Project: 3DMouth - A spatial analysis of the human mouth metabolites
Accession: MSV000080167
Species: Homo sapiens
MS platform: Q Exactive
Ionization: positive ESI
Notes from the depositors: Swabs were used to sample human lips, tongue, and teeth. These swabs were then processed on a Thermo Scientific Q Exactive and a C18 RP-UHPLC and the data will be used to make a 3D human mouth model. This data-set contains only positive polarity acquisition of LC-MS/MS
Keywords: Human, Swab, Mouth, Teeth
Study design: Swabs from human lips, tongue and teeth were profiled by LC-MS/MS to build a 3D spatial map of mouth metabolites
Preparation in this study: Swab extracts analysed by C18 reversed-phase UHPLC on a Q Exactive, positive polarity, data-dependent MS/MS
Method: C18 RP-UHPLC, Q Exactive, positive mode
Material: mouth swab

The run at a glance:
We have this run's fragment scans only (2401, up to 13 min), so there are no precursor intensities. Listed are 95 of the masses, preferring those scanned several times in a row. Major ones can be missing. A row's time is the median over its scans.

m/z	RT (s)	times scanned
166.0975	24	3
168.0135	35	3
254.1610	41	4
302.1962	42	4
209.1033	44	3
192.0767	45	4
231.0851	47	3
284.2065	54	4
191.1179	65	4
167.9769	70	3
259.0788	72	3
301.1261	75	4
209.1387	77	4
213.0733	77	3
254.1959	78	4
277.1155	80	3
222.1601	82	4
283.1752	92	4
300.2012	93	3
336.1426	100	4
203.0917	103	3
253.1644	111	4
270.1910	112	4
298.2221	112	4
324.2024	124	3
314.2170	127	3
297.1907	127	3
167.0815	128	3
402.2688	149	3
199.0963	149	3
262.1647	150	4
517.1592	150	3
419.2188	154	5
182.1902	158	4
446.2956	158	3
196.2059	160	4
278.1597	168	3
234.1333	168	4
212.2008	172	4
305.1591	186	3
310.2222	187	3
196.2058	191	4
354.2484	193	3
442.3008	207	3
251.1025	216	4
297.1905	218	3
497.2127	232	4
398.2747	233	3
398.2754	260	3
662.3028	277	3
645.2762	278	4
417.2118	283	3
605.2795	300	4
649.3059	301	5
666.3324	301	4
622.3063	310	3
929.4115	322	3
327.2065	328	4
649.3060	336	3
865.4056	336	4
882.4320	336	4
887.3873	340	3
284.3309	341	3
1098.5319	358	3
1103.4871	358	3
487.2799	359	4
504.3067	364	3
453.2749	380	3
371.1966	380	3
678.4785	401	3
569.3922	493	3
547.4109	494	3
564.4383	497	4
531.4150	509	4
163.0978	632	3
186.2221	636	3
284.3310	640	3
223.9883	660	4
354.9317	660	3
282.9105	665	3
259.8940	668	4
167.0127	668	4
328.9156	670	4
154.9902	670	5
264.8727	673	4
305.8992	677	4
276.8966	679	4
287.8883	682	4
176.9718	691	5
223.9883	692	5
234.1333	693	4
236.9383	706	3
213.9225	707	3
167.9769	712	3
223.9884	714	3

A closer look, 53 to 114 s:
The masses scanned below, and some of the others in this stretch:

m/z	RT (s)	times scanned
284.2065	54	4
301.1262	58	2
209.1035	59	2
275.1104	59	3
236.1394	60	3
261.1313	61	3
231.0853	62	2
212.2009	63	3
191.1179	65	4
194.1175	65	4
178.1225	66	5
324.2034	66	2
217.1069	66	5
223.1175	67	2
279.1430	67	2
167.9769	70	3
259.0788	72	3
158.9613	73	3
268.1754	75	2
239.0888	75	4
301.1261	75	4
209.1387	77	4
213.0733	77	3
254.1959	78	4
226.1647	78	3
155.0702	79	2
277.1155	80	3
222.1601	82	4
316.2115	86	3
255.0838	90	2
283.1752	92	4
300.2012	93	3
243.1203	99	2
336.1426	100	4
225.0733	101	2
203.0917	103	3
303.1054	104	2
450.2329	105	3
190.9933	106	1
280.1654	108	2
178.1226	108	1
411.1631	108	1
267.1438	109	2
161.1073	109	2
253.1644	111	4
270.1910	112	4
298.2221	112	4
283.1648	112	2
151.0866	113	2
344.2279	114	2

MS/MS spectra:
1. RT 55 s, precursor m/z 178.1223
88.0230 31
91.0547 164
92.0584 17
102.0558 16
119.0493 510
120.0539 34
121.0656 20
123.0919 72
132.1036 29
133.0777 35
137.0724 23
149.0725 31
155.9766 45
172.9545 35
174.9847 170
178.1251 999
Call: Composition C11H16NO+; not identified further. Estimated probability 1.00.
Annotated peaks:
91.0547 = C7H7+ (C4H9NO lost)
119.0493 = C8H7O+ (C3H9N lost)
178.1251 = C11H16NO+ (precursor)

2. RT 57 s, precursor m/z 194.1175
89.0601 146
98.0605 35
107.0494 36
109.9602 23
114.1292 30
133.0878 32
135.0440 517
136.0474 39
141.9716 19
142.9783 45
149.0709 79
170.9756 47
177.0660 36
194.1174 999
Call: Composition C11H16NO2+; not identified further. Estimated probability 0.99.
Annotated peaks:
98.0605 = C5H8NO+ (C6H8O lost)
107.0494 = C7H7O+ (C4H9NO lost)
135.0440 = C8H7O2+ (C3H9N lost)
194.1174 = C11H16NO2+ (precursor)

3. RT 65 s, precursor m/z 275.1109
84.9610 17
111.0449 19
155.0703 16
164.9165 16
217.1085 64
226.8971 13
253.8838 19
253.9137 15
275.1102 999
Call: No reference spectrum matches. Formula candidates: C12H19O7+, score 0.10.

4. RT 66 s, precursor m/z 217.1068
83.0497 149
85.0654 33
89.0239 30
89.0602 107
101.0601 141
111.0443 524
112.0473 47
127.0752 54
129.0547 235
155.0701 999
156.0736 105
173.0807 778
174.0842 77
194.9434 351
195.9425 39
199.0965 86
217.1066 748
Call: Ion formula probably C10H17O5+. May be an in-source fragment. Estimated probability 0.86.
Annotated peaks:
83.0497 = C5H7O+
89.0602 = C4H9O2+
101.0601 = C5H9O2+
111.0443 = C6H7O2+
127.0752 = C7H11O2+ (C3H6O3 lost)
129.0547 = C6H9O3+ (C4H8O2 lost)
173.0807 = C8H13O4+ (C2H4O lost)
199.0965 = C10H15O4+ (H2O lost)
217.1066 = C10H17O5+ (precursor)

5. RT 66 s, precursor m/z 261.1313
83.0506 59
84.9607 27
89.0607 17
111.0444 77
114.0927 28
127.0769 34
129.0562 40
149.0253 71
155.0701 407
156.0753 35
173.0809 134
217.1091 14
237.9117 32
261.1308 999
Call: Likely magnesium adduct ion: MgC12H19N3O2+. Estimated probability 0.65.

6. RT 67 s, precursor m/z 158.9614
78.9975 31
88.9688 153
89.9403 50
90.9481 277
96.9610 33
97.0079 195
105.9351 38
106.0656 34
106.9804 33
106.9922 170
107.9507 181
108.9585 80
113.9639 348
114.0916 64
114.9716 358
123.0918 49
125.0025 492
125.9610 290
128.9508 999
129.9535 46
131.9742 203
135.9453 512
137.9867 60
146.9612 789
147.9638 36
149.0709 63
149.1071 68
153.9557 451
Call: Likely salt cluster ion. Estimated probability 0.80.

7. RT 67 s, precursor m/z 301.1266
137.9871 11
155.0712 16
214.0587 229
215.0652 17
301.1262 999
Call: C13H18N4NaO3+; most likely C13H18N4O3 as [M+Na]+. No structure assigned. Another ion of the same compound would help confirm this. Estimated probability 0.82.
Annotated peaks:
214.0587 = C9H9N3NaO2+ (C4H9NO lost)
301.1262 = C13H18N4NaO3+ (precursor)

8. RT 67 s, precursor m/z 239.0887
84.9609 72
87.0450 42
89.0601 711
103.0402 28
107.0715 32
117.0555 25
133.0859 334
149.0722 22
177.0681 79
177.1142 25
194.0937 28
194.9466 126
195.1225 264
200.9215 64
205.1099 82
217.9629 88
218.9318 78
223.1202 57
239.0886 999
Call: [M+Na]+ of C10H16O5, probably Lactone G (AA-DEG), O=C1CCCCC(=O)OCCOCCO1. Another ion of the same compound would help confirm this. Estimated probability 0.70.
Annotated peaks:
87.0450 = C4H7O2+
89.0601 = C4H9O2+
107.0715 = C4H11O3+
239.0886 = C10H16NaO5+ (precursor)

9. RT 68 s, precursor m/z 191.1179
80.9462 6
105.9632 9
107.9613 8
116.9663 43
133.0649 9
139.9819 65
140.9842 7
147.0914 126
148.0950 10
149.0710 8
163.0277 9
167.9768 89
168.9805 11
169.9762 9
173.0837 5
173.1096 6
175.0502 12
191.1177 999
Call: Ion formula probably C11H15N2O+. A better scan would help confirm this.

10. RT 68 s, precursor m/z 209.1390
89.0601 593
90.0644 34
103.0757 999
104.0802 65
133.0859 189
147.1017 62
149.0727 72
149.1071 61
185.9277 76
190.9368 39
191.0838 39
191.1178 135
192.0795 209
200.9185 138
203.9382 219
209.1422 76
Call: [M+H]+ of C9H20O5, probably COCCOCCOCCOCCO. Estimated probability 0.74. Class: Organooxygen compounds.
Ranked candidates for C9H20O5 [M+H]+:
0.74 COCCOCCOCCOCCO
0.26 something else
Annotated peaks:
89.0601 = C4H9O2+
103.0757 = C5H11O2+ from *CCOCCOC
147.1017 = C7H15O3+ from *CCOCCOCCOC

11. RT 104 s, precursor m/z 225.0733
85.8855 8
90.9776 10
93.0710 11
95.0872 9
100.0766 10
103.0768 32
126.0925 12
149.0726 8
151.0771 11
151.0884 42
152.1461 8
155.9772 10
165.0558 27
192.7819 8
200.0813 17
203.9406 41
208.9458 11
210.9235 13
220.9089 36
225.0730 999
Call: Composition C9H14NaO5+; not identified further. Another ion of the same compound would help confirm this.

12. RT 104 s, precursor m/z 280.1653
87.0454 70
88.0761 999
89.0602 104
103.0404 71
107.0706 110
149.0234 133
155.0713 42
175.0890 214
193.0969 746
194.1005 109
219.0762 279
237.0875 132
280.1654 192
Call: Ion formula probably C14H22N3O3+. Estimated probability 0.52.
Annotated peaks:
87.0454 = C4H7O2+
88.0761 = C4H10NO+
103.0404 = C4H7O3+
107.0706 = C4H11O3+
149.0234 = C8H5O3+
175.0890 = C10H11N2O+
193.0969 = C10H13N2O2+ (C4H9NO lost)
280.1654 = C14H22N3O3+ (precursor)

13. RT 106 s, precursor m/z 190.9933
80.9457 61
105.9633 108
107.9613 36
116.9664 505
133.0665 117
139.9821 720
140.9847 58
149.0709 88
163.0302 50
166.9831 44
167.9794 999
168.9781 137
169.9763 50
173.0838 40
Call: Likely inorganic or metal-containing ion. Estimated probability 0.80.

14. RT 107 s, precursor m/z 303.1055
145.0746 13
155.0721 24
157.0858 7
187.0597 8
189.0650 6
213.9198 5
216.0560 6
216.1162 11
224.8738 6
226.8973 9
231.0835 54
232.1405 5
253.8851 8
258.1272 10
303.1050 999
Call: Ion formula probably C12H16N4NaO4+. Estimated probability 0.55.
Annotated peaks:
145.0746 = C7H10N2Na+
187.0597 = C7H8N4NaO+
216.1162 = C12H14N3O+ (H2NNaO3 lost)
231.0835 = C9H12N4NaO2+ (C3H4O2 lost)
303.1050 = C12H16N4NaO4+ (precursor)

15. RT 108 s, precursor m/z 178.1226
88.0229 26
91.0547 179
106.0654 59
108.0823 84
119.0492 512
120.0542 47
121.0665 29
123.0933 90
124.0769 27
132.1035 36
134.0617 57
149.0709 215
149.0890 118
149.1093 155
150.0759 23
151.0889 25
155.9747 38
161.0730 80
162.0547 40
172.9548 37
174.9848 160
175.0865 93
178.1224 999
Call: Composition C11H16NO+; not identified further.

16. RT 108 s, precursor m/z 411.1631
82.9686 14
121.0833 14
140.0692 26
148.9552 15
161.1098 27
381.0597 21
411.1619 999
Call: C16H23N6O7+; most likely C16H22N6O7 as [M+H]+. No structure assigned. A better scan would help confirm this. Estimated probability 0.75.
Annotated peaks:
161.1098 = C10H13N2+
411.1619 = C16H23N6O7+ (precursor)

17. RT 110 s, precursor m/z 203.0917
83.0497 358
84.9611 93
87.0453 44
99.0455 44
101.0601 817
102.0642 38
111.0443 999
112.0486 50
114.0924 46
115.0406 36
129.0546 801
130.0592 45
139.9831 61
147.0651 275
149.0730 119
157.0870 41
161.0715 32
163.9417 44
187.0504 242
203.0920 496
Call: C9H15O5+; most likely C9H14O5 as [M+H]+. No structure assigned. Estimated probability 0.71.
Ranked candidates:
0.09 6-(2,3-dihydroxypropoxy)-6-oxohexanoic acid, O=C(O)CCCCC(=O)OCC(O)CO as [M+H-H2O]+
0.03 6-(oxiran-2-ylmethoxy)-6-oxohexanoic acid, O=C(O)CCCCC(=O)OCC1CO1 as [M+H]+
0.03 O=C1CCCCC(=O)OCC(O)CO1 as [M+H]+ (in silico)
0.85 something else
Annotated peaks:
83.0497 = C5H7O+
87.0453 = C4H7O2+
99.0455 = C5H7O2+
101.0601 = C5H9O2+
111.0443 = C6H7O2+ (C3H8O3 lost)
129.0546 = C6H9O3+ (C3H6O2 lost)
147.0651 = C6H11O4+ (C3H4O lost)
157.0870 = C8H13O3+ (CH2O2 lost)
203.0920 = C9H15O5+ (precursor)

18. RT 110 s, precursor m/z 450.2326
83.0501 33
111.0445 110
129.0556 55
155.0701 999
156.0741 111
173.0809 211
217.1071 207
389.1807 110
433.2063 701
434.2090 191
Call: [M+NH4]+ of C20H32O10, probably 1,4,7,14,17,20-hexaoxacyclohexacosane-8,13,21,26-tetrone, O=C1CCCCC(=O)OCCOCCOC(=O)CCCCC(=O)OCCOCCO1. Estimated probability 0.74. Class: Carboxylic acids and derivatives.
Ranked candidates for C20H32O10 [M+NH4]+:
0.74 1,4,7,14,17,20-hexaoxacyclohexacosane-8,13,21,26-tetrone, O=C1CCCCC(=O)OCCOCCOC(=O)CCCCC(=O)OCCOCCO1
0.26 something else
Annotated peaks:
111.0445 = C6H7O2+
129.0556 = C6H9O3+
173.0809 = C8H13O4+
217.1071 = C10H17O5+
389.1807 = C18H29O9+ (C2H7NO lost)
433.2063 = C20H33O10+ (NH3 lost)

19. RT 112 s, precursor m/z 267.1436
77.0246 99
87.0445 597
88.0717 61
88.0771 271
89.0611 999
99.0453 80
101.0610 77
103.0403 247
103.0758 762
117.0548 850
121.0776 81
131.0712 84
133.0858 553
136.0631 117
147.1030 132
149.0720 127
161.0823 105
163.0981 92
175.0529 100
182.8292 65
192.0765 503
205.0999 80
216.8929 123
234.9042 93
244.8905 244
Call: C11H23O7+; most likely C11H22O7 as [M+H]+. No structure assigned. Estimated probability 0.86.
Annotated peaks:
77.0246 = C2H5O3+
87.0445 = C4H7O2+
89.0611 = C4H9O2+
99.0453 = C5H7O2+
101.0610 = C5H9O2+
103.0403 = C4H7O3+
103.0758 = C5H11O2+
117.0548 = C5H9O3+
131.0712 = C6H11O3+
147.1030 = C7H15O3+
161.0823 = C7H13O4+
163.0981 = C7H15O4+

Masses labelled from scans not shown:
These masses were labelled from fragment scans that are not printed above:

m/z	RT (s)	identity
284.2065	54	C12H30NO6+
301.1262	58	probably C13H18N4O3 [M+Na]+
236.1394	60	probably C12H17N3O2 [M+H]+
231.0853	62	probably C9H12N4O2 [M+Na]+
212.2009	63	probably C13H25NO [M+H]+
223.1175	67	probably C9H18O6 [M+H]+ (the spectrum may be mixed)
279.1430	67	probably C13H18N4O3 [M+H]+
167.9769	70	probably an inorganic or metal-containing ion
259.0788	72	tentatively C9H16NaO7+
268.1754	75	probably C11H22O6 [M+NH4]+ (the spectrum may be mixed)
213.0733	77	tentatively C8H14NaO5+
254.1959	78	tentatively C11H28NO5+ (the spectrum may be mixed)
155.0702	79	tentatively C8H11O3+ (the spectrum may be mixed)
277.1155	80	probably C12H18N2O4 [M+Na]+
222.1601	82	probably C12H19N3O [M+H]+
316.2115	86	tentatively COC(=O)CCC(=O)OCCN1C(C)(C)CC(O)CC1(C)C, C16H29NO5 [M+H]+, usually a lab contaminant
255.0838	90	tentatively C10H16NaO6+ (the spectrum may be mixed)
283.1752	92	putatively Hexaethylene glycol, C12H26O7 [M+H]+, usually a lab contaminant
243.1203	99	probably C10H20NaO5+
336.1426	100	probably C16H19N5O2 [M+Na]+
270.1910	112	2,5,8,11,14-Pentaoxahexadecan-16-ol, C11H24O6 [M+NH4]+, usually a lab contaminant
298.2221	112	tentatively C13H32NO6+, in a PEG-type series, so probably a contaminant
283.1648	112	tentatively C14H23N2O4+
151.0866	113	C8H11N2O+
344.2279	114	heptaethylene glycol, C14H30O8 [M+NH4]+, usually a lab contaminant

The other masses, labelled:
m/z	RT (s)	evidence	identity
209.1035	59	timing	probably [M+H]+ of the molecule that gives 231.0853 (C9H12N4O2)
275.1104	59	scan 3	not assigned
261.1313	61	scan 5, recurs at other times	probably a magnesium adduct ion (perhaps background, or a peak's tail)
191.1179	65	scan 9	tentatively C11H15N2O+
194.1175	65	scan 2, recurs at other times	C11H16NO2+ (perhaps background, or a peak's tail)
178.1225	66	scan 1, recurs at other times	C11H16NO+ (perhaps background, or a peak's tail)
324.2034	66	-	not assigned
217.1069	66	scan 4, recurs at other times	tentatively C10H17O5+ (perhaps background, or a peak's tail)
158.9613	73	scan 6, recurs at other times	probably a salt cluster ion (perhaps background, or a peak's tail)
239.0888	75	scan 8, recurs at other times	likely Lactone G (AA-DEG), C10H16O5 [M+Na]+, usually a lab contaminant (perhaps background, or a peak's tail)
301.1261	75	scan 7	probably C13H18N4O3 [M+Na]+
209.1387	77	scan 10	likely COCCOCCOCCOCCO, C9H20O5 [M+H]+, usually a lab contaminant
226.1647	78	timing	probably [M+NH4]+ of the molecule that gives 209.1387 (likely COCCOCCOCCOCCO), usually a lab contaminant
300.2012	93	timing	probably [M+NH4]+ of the molecule that gives 283.1752 (putatively Hexaethylene glycol), usually a lab contaminant
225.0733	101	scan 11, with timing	probably [M+Na]+ of the molecule that gives 203.0917 (C9H14O5)
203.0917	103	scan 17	probably C9H14O5 [M+H]+
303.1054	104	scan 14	tentatively C12H16N4NaO4+
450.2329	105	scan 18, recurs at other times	likely 1,4,7,14,17,20-hexaoxacyclohexacosane-8,13,21,26-tetrone, C20H32O10 [M+NH4]+, usually a lab contaminant (perhaps background, or a peak's tail)
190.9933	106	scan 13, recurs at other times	probably an inorganic or metal-containing ion (perhaps background, or a peak's tail)
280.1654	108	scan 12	tentatively C14H22N3O3+
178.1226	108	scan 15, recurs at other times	probably C11H16NO+ (perhaps background, or a peak's tail)
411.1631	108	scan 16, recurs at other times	probably C16H22N6O7 [M+H]+ (perhaps background, or a peak's tail)
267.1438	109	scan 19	probably C11H22O7 [M+H]+
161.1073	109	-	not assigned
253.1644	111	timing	probably [M+H]+ of the molecule that gives 270.1910 (2,5,8,11,14-Pentaoxahexadecan-16-ol), usually a lab contaminant

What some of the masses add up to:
- At 62 s, 2 masses probably come from one molecule, C9H12N4O2: 231.0853 [M+Na]+ and 209.1035 [M+H]+.
- At 77 s, 2 masses probably come from one molecule, likely COCCOCCOCCOCCO (C9H20O5), usually a lab contaminant: 209.1387 [M+H]+ and 226.1647 [M+NH4]+.
- At 92 s, 2 masses probably come from one molecule, putatively Hexaethylene glycol (C12H26O7), usually a lab contaminant: 283.1752 [M+H]+ and 300.2012 [M+NH4]+.
- At 103 s, 2 masses probably come from one molecule, C9H14O5: 203.0917 [M+H]+ and 225.0733 [M+Na]+.
- At 112 s, 2 masses probably come from one molecule, 2,5,8,11,14-Pentaoxahexadecan-16-ol (C11H24O6), usually a lab contaminant: 270.1910 [M+NH4]+ and 253.1644 [M+H]+.